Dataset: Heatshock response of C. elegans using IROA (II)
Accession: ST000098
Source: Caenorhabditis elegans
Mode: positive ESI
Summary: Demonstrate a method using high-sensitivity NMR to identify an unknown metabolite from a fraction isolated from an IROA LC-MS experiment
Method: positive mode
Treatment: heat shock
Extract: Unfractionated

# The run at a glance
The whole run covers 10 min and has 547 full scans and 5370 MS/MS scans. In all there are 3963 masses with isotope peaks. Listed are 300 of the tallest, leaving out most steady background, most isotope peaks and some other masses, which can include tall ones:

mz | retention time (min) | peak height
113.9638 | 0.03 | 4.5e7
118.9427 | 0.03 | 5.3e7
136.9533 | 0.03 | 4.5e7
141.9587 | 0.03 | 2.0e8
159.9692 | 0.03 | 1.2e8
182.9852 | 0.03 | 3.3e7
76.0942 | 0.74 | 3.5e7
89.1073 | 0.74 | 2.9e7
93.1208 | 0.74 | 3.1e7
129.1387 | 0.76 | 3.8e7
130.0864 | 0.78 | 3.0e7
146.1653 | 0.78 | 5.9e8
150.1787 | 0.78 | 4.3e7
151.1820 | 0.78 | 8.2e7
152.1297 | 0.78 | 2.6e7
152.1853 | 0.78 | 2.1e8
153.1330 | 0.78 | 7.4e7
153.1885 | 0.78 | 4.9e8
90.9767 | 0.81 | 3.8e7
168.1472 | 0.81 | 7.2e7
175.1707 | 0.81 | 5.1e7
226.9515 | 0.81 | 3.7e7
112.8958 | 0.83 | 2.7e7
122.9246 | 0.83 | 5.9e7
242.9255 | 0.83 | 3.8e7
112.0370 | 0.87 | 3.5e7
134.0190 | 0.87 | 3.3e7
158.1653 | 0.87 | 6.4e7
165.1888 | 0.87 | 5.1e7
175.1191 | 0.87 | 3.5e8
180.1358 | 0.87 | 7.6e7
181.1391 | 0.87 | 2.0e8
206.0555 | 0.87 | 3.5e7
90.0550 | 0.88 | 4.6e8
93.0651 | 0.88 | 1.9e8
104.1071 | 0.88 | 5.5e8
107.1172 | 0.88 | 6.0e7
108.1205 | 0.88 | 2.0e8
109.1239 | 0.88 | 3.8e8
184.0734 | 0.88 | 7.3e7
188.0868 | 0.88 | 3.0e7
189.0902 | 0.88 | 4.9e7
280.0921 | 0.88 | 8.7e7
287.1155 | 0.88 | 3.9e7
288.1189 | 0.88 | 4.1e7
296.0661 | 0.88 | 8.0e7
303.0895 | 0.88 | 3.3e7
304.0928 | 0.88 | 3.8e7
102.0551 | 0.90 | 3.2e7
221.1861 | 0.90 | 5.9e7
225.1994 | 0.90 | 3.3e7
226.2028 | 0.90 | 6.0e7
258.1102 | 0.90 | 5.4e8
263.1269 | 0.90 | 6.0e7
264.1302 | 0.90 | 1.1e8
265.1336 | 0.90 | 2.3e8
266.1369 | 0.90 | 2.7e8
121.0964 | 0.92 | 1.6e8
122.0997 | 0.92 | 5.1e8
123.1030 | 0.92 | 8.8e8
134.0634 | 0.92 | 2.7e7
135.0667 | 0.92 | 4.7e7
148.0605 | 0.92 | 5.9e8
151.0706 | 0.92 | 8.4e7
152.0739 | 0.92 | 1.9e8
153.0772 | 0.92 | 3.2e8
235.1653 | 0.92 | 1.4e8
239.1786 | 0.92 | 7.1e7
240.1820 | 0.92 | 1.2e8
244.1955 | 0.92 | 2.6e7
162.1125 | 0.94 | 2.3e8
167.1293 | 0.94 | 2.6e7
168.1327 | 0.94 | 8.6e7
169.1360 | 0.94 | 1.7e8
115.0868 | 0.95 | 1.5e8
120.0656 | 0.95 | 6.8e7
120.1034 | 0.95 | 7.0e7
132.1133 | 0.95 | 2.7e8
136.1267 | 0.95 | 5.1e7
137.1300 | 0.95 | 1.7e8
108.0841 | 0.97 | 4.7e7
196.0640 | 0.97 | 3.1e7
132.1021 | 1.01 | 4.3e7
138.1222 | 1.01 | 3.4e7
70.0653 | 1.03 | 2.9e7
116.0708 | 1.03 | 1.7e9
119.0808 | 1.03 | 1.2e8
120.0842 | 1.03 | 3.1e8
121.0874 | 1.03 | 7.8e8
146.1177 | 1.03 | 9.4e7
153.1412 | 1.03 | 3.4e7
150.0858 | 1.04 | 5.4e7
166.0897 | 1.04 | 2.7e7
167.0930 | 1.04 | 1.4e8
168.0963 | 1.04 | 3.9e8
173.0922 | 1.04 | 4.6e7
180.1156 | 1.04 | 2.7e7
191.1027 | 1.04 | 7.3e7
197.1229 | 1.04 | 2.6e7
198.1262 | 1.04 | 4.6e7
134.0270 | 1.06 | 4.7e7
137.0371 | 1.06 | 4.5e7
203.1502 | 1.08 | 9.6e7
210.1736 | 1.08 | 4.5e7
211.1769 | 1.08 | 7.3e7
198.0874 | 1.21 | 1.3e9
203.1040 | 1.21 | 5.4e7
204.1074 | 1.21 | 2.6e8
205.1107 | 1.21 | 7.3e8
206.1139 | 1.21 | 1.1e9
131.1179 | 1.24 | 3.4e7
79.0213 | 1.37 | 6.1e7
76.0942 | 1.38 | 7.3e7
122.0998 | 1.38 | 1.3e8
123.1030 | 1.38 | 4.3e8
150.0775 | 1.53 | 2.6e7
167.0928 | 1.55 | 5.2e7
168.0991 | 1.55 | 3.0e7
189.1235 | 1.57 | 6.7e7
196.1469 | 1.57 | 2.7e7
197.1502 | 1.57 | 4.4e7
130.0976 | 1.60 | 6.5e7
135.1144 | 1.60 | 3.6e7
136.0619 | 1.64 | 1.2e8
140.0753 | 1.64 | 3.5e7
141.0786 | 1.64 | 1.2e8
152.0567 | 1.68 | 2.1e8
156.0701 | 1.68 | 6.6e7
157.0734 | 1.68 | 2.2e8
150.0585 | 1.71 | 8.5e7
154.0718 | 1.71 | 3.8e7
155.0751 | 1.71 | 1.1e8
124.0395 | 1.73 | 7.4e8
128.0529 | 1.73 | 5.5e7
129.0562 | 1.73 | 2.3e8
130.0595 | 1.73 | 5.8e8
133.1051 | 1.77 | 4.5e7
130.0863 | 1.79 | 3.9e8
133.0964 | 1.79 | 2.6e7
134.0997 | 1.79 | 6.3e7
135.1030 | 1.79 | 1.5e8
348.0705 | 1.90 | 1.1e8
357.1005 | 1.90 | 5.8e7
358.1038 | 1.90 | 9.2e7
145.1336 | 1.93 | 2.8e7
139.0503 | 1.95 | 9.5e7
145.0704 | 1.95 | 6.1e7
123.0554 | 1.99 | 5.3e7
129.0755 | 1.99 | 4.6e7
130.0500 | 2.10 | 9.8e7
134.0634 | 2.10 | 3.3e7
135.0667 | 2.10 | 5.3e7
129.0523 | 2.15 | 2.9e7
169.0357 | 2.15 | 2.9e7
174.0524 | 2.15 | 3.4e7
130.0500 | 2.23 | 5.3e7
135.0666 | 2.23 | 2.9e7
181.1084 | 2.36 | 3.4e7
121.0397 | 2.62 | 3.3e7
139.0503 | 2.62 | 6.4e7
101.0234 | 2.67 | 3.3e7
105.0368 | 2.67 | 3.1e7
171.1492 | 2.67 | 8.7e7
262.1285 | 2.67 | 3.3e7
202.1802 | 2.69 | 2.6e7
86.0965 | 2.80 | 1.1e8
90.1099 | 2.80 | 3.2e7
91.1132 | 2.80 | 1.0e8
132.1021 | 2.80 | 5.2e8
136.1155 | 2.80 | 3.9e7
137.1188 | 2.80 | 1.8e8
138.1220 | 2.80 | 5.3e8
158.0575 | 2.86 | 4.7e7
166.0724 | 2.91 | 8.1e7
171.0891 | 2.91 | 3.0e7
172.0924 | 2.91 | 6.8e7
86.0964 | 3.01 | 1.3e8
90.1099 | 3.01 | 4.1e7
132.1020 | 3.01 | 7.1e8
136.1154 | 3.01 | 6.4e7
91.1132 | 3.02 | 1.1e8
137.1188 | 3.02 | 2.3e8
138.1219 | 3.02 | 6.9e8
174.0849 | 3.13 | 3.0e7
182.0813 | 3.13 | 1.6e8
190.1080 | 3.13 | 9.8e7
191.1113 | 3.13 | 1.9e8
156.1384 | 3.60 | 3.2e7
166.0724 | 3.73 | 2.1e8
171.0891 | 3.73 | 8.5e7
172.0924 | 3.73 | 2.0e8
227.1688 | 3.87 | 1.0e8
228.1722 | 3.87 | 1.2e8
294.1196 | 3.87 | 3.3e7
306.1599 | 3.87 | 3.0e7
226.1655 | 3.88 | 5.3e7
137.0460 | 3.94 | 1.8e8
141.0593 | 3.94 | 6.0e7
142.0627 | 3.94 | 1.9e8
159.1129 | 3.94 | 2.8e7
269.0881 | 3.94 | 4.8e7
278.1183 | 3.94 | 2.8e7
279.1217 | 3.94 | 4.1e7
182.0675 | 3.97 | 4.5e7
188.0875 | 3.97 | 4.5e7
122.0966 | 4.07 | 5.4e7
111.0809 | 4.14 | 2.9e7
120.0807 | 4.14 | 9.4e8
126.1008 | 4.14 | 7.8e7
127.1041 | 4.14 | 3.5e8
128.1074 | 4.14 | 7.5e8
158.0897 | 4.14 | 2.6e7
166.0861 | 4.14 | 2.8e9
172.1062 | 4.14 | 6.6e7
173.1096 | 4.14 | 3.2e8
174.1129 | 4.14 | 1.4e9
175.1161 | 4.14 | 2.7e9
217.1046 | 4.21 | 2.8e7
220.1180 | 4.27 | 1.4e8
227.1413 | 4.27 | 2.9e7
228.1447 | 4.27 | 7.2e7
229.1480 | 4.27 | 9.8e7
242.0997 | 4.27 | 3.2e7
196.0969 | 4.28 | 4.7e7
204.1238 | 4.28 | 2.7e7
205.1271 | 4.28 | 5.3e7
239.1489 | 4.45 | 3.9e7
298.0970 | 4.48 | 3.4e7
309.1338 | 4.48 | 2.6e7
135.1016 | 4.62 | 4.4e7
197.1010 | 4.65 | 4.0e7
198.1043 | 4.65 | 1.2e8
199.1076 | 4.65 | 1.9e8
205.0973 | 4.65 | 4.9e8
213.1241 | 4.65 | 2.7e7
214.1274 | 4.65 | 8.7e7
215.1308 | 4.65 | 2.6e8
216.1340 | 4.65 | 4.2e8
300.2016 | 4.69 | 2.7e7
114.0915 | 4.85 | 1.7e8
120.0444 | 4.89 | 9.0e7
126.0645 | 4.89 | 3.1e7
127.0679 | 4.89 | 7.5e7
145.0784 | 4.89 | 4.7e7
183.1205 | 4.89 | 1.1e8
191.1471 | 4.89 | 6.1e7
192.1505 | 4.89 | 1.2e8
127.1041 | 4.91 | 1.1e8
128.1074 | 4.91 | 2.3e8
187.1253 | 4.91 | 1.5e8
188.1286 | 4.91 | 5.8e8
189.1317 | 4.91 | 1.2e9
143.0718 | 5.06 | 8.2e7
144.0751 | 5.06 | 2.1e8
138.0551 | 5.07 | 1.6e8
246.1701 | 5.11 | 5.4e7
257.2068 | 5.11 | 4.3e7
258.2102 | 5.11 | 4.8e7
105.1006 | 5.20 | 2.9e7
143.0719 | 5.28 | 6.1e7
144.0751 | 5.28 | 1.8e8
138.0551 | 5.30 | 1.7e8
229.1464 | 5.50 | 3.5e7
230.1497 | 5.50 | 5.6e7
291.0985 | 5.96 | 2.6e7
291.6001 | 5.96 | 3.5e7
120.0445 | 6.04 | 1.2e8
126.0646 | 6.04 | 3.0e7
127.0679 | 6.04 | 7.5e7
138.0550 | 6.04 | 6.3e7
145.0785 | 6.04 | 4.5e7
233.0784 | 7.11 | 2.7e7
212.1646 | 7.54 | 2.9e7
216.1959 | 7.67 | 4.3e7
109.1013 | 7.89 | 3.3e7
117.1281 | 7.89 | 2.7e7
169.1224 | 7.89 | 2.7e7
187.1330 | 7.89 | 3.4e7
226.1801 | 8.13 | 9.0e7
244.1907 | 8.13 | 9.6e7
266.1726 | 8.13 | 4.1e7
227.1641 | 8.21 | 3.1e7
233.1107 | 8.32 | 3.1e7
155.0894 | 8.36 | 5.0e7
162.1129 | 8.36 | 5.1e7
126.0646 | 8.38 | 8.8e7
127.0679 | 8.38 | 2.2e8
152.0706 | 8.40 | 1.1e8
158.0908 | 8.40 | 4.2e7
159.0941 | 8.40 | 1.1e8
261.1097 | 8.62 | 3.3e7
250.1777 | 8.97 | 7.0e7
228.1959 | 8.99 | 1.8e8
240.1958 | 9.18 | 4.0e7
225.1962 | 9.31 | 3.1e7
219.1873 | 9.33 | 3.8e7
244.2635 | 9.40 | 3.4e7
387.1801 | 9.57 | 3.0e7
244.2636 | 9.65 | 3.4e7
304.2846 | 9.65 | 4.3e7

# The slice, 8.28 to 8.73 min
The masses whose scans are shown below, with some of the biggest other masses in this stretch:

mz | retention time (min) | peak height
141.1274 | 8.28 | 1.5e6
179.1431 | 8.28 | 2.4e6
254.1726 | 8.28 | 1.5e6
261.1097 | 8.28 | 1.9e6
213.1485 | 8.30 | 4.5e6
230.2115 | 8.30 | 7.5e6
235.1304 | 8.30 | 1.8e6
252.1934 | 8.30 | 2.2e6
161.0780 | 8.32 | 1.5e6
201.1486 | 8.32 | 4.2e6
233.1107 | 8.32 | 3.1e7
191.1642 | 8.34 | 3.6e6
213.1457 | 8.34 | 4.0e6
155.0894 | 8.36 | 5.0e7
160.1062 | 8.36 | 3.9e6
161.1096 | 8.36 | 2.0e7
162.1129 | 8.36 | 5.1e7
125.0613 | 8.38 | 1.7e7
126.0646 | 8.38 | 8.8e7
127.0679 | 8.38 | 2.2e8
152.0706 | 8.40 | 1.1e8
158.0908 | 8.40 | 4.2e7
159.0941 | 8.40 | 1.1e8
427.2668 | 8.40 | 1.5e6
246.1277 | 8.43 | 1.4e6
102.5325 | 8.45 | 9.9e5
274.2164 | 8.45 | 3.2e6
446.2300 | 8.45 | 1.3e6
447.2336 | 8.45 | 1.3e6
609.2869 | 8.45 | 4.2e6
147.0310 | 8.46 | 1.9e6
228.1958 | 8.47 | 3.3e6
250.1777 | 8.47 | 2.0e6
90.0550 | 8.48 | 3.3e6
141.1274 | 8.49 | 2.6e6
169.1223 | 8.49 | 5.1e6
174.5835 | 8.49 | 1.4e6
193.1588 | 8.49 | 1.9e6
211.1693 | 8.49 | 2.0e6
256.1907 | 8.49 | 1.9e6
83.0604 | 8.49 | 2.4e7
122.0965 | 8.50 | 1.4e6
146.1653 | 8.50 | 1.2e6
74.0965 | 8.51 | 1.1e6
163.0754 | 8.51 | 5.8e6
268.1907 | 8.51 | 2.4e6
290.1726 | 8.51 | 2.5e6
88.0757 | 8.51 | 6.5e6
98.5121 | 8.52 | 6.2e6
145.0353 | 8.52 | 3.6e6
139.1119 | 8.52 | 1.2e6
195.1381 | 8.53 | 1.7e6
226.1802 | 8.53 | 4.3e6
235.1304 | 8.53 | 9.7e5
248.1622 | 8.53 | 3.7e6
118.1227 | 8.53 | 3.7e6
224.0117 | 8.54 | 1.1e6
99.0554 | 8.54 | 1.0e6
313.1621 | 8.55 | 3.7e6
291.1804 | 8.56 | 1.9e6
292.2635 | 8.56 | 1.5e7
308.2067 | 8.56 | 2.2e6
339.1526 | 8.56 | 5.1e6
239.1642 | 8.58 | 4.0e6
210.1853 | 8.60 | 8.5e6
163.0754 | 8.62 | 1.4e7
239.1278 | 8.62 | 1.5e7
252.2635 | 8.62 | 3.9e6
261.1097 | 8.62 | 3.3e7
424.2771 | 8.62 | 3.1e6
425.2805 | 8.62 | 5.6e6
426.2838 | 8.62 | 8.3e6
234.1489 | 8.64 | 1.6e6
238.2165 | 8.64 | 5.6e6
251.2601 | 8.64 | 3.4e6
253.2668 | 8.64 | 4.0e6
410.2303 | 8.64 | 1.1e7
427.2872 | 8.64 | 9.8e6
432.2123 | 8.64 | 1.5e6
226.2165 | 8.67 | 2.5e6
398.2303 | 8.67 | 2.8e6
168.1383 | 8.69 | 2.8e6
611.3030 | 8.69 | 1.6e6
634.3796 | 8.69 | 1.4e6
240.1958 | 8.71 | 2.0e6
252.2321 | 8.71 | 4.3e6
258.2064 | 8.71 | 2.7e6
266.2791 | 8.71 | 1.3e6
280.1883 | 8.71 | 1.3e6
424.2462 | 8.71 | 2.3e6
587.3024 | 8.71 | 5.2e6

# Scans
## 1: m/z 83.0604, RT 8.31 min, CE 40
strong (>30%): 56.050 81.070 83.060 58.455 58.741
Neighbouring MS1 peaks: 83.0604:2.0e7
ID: C4H7N2+; most likely C4H6N2 as [M+H]+. No structure assigned. Some main peaks are unassigned, so the spectrum may be mixed.

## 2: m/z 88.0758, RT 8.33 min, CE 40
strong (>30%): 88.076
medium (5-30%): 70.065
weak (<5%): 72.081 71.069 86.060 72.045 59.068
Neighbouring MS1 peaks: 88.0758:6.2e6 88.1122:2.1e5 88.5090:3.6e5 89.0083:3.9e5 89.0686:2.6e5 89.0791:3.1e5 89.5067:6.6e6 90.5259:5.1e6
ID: Composition C4H10NO+; not identified further.
Peaks:
  88.076: C4H10NO+ precursor
  70.065: C4H8N+ (H2O lost)

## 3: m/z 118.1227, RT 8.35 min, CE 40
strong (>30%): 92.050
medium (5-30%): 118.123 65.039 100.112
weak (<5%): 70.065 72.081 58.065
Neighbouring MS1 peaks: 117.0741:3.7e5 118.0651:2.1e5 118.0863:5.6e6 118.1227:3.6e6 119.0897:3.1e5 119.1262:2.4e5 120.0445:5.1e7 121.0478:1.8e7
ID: Composition C6H16NO+; not identified further. Some main peaks are unassigned, so the spectrum may be mixed. The spectrum may be mixed.

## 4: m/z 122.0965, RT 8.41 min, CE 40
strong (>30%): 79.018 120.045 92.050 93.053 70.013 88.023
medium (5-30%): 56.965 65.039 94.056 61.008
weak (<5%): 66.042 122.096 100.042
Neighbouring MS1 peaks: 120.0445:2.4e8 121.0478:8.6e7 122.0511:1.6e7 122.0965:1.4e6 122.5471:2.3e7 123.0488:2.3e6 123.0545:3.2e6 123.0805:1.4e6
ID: Tentative composition C8H12N+. Some main peaks are unassigned, so the spectrum may be mixed. The spectrum may be mixed.

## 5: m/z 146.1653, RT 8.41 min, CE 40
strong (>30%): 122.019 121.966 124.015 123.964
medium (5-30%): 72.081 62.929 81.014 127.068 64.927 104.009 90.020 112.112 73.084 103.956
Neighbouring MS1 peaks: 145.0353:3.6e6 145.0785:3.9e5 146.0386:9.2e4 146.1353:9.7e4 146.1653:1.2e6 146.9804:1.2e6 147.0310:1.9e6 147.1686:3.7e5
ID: Fragments with one fitting formula: 72.081 C4H10N+.

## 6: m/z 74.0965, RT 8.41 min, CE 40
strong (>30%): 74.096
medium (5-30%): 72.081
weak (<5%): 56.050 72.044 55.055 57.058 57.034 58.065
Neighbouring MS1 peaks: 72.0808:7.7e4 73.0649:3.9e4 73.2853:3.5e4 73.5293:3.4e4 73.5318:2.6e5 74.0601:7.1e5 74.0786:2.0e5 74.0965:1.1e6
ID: Composition C4H12N+; not identified further. The spectrum may be mixed.

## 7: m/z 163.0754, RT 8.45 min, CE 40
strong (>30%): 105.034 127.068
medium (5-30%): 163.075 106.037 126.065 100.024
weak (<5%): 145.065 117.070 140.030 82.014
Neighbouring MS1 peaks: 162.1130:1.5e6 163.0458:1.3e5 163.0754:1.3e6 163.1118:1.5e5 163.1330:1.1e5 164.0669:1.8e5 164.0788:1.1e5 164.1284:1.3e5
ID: Composition C10H11O2+; not identified further. May be an in-source fragment.
Peaks:
  163.075: C10H11O2+ precursor
  145.065: C10H9O+ (H2O lost)
  105.034: C7H5O+ (C3H6O lost)

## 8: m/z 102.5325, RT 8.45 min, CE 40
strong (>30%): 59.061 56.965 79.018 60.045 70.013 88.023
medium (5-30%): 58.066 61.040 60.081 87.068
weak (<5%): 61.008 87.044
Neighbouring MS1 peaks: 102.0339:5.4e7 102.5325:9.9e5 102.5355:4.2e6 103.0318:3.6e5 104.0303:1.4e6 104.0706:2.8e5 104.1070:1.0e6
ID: No confident match or formula. The spectrum may be mixed.

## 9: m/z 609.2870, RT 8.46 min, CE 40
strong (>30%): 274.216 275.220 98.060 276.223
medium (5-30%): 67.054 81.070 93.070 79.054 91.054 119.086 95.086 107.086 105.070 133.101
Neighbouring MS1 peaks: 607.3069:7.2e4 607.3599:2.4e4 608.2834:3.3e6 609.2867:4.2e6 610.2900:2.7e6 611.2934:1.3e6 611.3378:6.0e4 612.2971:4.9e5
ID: Fragments with one fitting formula: 133.101 C10H13+, 119.086 C9H11+, 107.086 C8H11+, 105.070 C8H9+, 98.060 C5H8NO+, 95.086 C7H11+, 93.070 C7H9+, 91.054 C7H7+, 81.070 C6H9+, 79.054 C6H7+, 67.054 C5H7+. Possible markers: 91.054 (benzyl or tropylium).

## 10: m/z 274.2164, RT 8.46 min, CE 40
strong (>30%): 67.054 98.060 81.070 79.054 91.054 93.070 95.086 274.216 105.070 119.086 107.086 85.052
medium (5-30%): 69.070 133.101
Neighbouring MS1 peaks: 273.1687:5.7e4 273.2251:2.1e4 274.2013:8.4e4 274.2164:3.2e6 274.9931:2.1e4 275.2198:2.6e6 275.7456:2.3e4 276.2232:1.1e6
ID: Fragments with one fitting formula: 133.101 C10H13+, 119.086 C9H11+, 107.086 C8H11+, 105.070 C8H9+, 98.060 C5H8NO+, 95.086 C7H11+, 93.070 C7H9+, 91.054 C7H7+, 81.070 C6H9+, 79.054 C6H7+, 69.070 C5H9+, 67.054 C5H7+. Possible markers: 91.054 (benzyl or tropylium).

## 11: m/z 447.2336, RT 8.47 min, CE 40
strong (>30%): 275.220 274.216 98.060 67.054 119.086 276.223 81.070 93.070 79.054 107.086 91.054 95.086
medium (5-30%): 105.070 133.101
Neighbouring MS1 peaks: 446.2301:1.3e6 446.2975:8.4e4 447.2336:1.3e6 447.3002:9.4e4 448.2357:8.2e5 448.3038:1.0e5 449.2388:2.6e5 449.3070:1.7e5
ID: Fragments with one fitting formula: 133.101 C10H13+, 119.086 C9H11+, 107.086 C8H11+, 105.070 C8H9+, 98.060 C5H8NO+, 95.086 C7H11+, 93.070 C7H9+, 91.054 C7H7+, 81.070 C6H9+, 79.054 C6H7+, 67.054 C5H7+. Possible markers: 91.054 (benzyl or tropylium).

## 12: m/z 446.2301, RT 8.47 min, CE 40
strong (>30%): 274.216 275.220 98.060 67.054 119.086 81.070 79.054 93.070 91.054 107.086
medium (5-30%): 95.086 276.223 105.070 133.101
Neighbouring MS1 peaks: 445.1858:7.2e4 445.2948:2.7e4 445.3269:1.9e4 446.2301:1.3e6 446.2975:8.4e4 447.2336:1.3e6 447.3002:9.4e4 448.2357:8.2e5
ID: Fragments with one fitting formula: 133.101 C10H13+, 119.086 C9H11+, 107.086 C8H11+, 105.070 C8H9+, 98.060 C5H8NO+, 95.086 C7H11+, 93.070 C7H9+, 91.054 C7H7+, 81.070 C6H9+, 79.054 C6H7+, 67.054 C5H7+. Possible markers: 91.054 (benzyl or tropylium).

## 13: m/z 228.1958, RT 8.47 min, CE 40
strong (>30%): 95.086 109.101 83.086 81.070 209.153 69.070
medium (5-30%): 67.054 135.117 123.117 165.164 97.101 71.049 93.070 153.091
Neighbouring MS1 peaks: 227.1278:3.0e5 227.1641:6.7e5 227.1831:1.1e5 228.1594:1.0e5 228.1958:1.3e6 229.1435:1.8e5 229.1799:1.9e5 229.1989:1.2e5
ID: Composition C13H26NO2+; not identified further. Likely class: Fatty Acyls.
Peaks:
  165.164: C12H21+ (CH5NO2 lost)
  135.117: C10H15+
  123.117: C9H15+
  109.101: C8H13+
  97.101: C7H13+
  95.086: C7H11+
  93.070: C7H9+
  83.086: C6H11+
  81.070: C6H9+
  71.049: C4H7O+
  69.070: C5H9+
  67.054: C5H7+

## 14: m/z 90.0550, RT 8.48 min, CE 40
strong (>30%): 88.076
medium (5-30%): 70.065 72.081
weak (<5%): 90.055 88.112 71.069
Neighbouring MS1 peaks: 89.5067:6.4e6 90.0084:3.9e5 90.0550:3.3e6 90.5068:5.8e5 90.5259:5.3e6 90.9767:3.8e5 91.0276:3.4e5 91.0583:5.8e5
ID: Unknown. The spectrum may be mixed.

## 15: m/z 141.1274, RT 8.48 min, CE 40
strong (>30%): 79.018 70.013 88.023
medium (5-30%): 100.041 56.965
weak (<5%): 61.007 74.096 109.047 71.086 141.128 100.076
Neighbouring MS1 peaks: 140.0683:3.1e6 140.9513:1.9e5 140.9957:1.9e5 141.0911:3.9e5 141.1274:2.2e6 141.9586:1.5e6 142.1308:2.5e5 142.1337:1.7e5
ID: Tentative composition C9H17O+. May be an in-source fragment. Some main peaks are unassigned, so the spectrum may be mixed.

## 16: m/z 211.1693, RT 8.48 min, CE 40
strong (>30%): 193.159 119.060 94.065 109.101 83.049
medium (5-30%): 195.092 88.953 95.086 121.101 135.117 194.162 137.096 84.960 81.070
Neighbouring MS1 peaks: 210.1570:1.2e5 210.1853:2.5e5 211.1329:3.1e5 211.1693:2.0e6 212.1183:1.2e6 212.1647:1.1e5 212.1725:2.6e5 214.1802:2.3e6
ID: Composition C13H23O2+; not identified further.
Peaks:
  193.159: C13H21O+ (H2O lost)
  137.096: C9H13O+ (C4H10O lost)
  135.117: C10H15+ (C3H8O2 lost)
  121.101: C9H13+ (C4H10O2 lost)
  109.101: C8H13+
  95.086: C7H11+
  83.049: C5H7O+
  81.070: C6H9+

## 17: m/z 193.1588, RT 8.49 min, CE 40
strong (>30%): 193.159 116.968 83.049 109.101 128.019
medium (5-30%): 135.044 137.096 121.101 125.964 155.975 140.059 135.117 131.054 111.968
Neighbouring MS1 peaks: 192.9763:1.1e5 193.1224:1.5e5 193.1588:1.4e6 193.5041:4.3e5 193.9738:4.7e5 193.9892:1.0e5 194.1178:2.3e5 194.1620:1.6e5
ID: Tentative composition C13H21O+.

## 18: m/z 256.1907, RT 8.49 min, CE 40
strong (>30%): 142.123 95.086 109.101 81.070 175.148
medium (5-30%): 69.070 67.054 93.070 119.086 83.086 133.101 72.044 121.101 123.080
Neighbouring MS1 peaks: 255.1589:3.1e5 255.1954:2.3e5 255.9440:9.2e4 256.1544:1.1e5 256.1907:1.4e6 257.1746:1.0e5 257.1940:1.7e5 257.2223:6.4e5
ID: Composition C14H26NO3+; not identified further.
Peaks:
  175.148: C13H19+
  133.101: C10H13+
  123.080: C8H11O+
  121.101: C9H13+
  119.086: C9H11+
  109.101: C8H13+
  95.086: C7H11+
  93.070: C7H9+
  83.086: C6H11+
  81.070: C6H9+
  69.070: C5H9+
  67.054: C5H7+

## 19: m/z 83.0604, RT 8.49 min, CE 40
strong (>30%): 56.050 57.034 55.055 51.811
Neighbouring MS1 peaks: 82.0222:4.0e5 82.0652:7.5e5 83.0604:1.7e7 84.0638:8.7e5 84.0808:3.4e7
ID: C4H7N2+; most likely C4H6N2 as [M+H]+. No structure assigned.

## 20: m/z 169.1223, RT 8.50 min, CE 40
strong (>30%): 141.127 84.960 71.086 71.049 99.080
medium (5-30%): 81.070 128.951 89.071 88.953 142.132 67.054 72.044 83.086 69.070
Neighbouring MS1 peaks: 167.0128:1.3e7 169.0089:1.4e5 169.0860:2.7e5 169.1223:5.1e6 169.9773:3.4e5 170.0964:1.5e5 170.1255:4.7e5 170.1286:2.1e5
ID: Composition C10H17O2+; not identified further.
Peaks:
  141.127: C9H17O+ (CO lost)
  99.080: C6H11O+ (C4H6O lost)
  83.086: C6H11+ (C4H6O2 lost)
  81.070: C6H9+ (C4H8O2 lost)
  71.086: C5H11+ (C5H6O2 lost)
  71.049: C4H7O+ (C6H10O lost)
  69.070: C5H9+
  67.054: C5H7+

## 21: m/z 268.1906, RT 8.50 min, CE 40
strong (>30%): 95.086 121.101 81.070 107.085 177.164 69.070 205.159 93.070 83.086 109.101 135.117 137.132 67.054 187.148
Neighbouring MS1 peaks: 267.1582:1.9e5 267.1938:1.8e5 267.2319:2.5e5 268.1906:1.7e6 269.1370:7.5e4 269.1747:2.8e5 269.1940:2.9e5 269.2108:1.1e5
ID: Composition C15H26NO3+; not identified further.
Peaks:
  205.159: C14H21O+ (CH5NO2 lost)
  187.148: C14H19+
  177.164: C13H21+ (C2H5NO3 lost)
  137.132: C10H17+
  135.117: C10H15+
  121.101: C9H13+
  109.101: C8H13+
  107.085: C8H11+
  95.086: C7H11+
  93.070: C7H9+
  83.086: C6H11+
  81.070: C6H9+
  69.070: C5H9+
  67.054: C5H7+

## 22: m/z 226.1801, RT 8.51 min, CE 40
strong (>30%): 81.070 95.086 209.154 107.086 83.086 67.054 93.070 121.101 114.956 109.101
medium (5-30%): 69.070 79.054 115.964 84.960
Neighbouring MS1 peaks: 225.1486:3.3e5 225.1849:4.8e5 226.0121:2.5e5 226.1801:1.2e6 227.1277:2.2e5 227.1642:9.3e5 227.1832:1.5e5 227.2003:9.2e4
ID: Composition C13H24NO2+; not identified further.
Peaks:
  209.154: C13H21O2+ (NH3 lost)
  121.101: C9H13+
  109.101: C8H13+
  107.086: C8H11+
  95.086: C7H11+
  93.070: C7H9+
  83.086: C6H11+
  81.070: C6H9+
  79.054: C6H7+
  69.070: C5H9+
  67.054: C5H7+

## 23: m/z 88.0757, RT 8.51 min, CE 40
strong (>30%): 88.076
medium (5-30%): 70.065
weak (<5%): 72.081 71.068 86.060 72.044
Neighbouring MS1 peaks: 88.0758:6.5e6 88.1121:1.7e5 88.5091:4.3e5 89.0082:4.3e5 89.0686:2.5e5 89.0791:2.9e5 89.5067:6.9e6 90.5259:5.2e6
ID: C4H10NO+; most likely C4H9NO as [M+H]+. No structure assigned.
Peaks:
  88.076: C4H10NO+ precursor
  70.065: C4H8N+ (H2O lost)

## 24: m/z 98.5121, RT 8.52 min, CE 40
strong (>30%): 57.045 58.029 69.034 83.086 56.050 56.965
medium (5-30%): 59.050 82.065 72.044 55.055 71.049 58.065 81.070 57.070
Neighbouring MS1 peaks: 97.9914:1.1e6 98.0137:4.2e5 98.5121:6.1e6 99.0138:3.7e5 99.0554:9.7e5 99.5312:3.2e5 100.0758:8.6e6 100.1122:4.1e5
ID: Unknown.

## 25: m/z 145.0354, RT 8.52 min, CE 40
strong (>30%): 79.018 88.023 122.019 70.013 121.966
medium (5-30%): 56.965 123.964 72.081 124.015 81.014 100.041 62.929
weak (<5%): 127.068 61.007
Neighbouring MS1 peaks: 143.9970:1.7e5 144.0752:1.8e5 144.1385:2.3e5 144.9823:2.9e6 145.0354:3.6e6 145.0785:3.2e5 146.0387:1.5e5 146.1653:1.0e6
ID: Fragments with one fitting formula: 79.018 C5H3O+.

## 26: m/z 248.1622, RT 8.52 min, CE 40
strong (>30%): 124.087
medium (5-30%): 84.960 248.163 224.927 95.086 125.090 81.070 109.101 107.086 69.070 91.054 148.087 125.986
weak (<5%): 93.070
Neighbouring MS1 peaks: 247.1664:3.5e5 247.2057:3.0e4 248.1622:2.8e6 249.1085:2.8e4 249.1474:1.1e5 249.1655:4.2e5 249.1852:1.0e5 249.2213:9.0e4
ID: Composition C13H23NNaO2+; not identified further. Another ion of the same compound would help confirm this.

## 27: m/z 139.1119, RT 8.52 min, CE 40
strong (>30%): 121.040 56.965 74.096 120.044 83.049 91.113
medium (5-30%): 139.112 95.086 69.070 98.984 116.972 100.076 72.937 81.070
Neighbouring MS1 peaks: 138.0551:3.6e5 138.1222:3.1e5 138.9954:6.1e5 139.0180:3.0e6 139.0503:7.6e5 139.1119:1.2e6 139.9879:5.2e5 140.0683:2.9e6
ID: Tentative composition C9H15O+. Some main peaks are unassigned, so the spectrum may be mixed. The spectrum may be mixed.

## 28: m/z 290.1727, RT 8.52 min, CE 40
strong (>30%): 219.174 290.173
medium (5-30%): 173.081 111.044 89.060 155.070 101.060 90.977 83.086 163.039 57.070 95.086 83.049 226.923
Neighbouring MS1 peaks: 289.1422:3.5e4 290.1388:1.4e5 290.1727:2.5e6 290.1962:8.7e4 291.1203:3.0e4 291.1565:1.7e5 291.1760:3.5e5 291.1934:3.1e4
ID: Composition C15H25NNaO3+; not identified further. Another ion of the same compound would help confirm this.
Peaks:
  290.173: C15H25NNaO3+ precursor
  219.174: C15H23O+ (H2NNaO2 lost)
  173.081: C9H12NNaO+•
  155.070: C8H11O3+
  111.044: C6H7O2+
  101.060: C5H9O2+
  95.086: C7H11+
  83.086: C6H11+
  83.049: C5H7O+
  57.070: C4H9+

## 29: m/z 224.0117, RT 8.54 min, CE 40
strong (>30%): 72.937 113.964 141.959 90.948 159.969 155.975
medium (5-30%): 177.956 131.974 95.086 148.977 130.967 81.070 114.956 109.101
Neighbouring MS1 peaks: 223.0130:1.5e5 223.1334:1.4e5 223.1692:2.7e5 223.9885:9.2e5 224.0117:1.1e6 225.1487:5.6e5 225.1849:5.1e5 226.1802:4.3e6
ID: Likely inorganic or metal-containing ion. The spectrum may be mixed.

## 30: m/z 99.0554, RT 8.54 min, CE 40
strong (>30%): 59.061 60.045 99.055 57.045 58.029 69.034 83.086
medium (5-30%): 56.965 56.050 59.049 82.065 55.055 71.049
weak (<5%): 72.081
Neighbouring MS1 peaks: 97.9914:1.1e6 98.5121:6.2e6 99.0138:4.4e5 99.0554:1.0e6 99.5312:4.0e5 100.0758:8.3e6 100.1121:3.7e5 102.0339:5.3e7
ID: Composition C4H7N2O+; not identified further.
Peaks:
  99.055: C4H7N2O+ precursor
  60.045: C2H6NO+ (C2HN lost)
  58.029: C2H4NO+ (C2H3N lost)
  57.045: C2H5N2+ (C2H2O lost)
  56.050: C3H6N+ (HNCO lost)

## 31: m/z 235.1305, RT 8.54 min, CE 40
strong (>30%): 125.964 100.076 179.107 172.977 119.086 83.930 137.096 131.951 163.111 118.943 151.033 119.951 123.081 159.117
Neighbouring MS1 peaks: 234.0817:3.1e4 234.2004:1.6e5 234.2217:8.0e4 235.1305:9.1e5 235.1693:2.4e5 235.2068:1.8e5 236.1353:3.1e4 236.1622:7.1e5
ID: Tentative composition C12H20NaO3+. The call may need more than this one scan.

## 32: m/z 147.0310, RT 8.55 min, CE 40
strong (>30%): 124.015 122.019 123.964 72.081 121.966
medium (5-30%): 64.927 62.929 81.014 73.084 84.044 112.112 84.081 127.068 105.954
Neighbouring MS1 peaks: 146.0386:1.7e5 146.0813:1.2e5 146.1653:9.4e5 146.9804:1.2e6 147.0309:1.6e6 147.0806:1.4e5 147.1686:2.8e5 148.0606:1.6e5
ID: Fragments with one fitting formula: 84.044 C4H6NO+. The spectrum may be mixed.

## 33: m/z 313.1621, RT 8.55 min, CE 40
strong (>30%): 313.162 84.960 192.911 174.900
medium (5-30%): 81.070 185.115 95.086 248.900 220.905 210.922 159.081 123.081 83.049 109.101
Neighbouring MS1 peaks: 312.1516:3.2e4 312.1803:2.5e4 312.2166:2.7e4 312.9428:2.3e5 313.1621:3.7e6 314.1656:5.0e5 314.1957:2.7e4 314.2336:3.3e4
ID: Composition C14H26NaO6+; not identified further. Another ion of the same compound would help confirm this. Some main peaks are unassigned, so the spectrum may be mixed.

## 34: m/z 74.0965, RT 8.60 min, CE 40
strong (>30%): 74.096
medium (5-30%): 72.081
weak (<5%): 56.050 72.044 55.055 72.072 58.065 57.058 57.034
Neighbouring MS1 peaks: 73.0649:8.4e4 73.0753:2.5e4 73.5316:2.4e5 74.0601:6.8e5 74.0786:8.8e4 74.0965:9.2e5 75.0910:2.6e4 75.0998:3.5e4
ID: C4H12N+; most likely C4H11N as [M+H]+. No structure assigned. The spectrum may be mixed.

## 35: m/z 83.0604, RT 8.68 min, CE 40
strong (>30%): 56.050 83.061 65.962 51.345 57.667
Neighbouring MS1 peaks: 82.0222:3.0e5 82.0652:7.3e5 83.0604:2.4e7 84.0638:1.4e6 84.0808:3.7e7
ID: C4H7N2+; most likely C4H6N2 as [M+H]+. No structure assigned.

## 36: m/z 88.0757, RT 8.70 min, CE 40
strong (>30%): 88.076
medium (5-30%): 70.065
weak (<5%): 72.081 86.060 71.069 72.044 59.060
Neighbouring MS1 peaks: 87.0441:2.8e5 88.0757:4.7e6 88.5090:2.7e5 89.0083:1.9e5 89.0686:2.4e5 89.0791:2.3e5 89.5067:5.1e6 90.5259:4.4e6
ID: Composition C4H10NO+; not identified further.
Peaks:
  88.076: C4H10NO+ precursor
  70.065: C4H8N+ (H2O lost)

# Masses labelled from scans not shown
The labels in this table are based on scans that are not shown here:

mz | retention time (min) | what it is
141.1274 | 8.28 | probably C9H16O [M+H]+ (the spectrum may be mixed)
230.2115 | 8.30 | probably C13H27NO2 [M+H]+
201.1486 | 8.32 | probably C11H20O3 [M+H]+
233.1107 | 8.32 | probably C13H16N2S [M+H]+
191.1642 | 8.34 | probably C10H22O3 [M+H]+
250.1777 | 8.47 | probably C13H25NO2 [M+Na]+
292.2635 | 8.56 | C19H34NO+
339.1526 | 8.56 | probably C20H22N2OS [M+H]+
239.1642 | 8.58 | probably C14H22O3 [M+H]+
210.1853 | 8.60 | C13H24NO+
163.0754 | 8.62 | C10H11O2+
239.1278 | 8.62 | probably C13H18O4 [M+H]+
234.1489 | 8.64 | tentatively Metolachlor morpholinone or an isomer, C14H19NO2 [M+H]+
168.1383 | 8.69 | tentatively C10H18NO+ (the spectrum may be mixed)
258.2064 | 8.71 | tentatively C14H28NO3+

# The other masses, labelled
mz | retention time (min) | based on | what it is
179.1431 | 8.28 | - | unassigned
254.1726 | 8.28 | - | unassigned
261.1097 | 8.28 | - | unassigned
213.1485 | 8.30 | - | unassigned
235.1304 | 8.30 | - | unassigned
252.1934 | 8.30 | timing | probably [M+Na]+ of the molecule that gives 230.2115 (C13H27NO2)
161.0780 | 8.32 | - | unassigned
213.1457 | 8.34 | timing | probably [M+Na]+ of the molecule that gives 191.1642 (C10H22O3)
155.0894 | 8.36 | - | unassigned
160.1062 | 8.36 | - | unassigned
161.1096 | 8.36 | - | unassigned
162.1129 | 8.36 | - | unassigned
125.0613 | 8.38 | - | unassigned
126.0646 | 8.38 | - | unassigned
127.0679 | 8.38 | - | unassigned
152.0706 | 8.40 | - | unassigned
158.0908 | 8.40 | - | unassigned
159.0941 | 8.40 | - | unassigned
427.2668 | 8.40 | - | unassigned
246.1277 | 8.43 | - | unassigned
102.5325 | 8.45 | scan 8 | unassigned
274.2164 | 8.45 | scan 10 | unassigned
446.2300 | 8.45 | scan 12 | unassigned
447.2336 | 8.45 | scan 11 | unassigned
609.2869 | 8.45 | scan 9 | unassigned
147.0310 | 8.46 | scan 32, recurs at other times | unassigned (perhaps background, or a peak's tail)
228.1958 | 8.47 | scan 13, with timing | probably [M+H]+ of the molecule that gives 250.1777 (C13H25NO2)
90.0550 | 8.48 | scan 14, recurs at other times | unassigned (perhaps background, or a peak's tail)
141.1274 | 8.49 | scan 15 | tentatively C9H17O+ (the spectrum may be mixed)
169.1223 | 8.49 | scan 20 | C10H17O2+
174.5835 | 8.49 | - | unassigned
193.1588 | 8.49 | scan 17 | tentatively C13H21O+
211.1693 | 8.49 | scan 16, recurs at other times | C13H23O2+ (perhaps background, or a peak's tail)
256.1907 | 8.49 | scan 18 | C14H26NO3+
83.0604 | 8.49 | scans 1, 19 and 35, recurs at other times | probably C4H6N2 [M+H]+ (the spectrum may be mixed) (perhaps background, or a peak's tail)
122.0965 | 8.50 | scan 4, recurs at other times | tentatively C8H12N+ (the spectrum may be mixed) (perhaps background, or a peak's tail)
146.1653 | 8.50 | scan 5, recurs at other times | unassigned (perhaps background, or a peak's tail)
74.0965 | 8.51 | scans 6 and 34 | probably C4H11N [M+H]+ (the spectrum may be mixed)
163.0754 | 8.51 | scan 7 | probably C10H11O2+
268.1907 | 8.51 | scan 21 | C15H26NO3+
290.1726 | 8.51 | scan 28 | probably C15H25NNaO3+
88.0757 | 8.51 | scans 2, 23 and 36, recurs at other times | probably C4H9NO [M+H]+ (perhaps background, or a peak's tail)
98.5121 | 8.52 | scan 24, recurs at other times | unassigned (perhaps background, or a peak's tail)
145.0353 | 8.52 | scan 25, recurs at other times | unassigned (perhaps background, or a peak's tail)
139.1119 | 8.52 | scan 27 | tentatively C9H15O+ (the spectrum may be mixed)
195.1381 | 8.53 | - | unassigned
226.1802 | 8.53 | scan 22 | C13H24NO2+
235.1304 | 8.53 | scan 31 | tentatively C12H20NaO3+
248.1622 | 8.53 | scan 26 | probably C13H23NNaO2+
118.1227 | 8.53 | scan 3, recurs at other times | probably C6H16NO+ (the spectrum may be mixed) (perhaps background, or a peak's tail)
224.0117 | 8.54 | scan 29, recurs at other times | probably an inorganic or metal-containing ion (perhaps background, or a peak's tail)
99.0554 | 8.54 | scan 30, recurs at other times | C4H7N2O+ (perhaps background, or a peak's tail)
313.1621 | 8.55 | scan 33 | probably C14H26NaO6+ (the spectrum may be mixed), which with 291.1804 and 308.2067 fits [M+Na]+ of C14H26O6
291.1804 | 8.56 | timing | probably [M+H]+ of the molecule that gives 313.1621 (C14H26O6)
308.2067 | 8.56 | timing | probably [M+NH4]+ of the molecule that gives 313.1621 (C14H26O6)
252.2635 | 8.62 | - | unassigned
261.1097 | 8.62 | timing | probably [M+Na]+ of the molecule that gives 239.1278 (C13H18O4)
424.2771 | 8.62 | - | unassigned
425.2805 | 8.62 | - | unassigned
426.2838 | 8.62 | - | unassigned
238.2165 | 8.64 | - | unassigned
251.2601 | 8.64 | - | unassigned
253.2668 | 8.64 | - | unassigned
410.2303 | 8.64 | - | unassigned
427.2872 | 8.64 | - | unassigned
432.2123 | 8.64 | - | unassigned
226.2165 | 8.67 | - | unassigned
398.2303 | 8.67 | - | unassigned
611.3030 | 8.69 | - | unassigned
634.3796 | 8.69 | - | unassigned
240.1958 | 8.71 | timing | probably [M+H-H2O]+ of the molecule that gives 258.2064 (tentatively C14H27NO3)
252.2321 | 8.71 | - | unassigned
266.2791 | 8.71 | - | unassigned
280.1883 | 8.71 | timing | probably [M+Na]+ of the molecule that gives 258.2064 (tentatively C14H27NO3)
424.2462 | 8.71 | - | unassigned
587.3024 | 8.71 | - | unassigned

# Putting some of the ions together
- At 8.30 min, 2 masses probably come from one molecule, C13H27NO2: 230.2115 [M+H]+ and 252.1934 [M+Na]+.
- At 8.34 min, 2 masses probably come from one molecule, C10H22O3: 191.1642 [M+H]+ and 213.1457 [M+Na]+.
- At 8.47 min, 2 masses probably come from one molecule, C13H25NO2: 250.1777 [M+Na]+ and 228.1958 [M+H]+.
- At 8.55 min, 3 masses probably come from one molecule, C14H26O6: 313.1621 [M+Na]+, 291.1804 [M+H]+ and 308.2067 [M+NH4]+.
- At 8.62 min, 2 masses probably come from one molecule, C13H18O4: 239.1278 [M+H]+ and 261.1097 [M+Na]+.
- At 8.71 min, 3 masses probably come from one molecule, C14H27NO3: 258.2064 [M+H]+, 280.1883 [M+Na]+ and 240.1958 [M+H-H2O]+.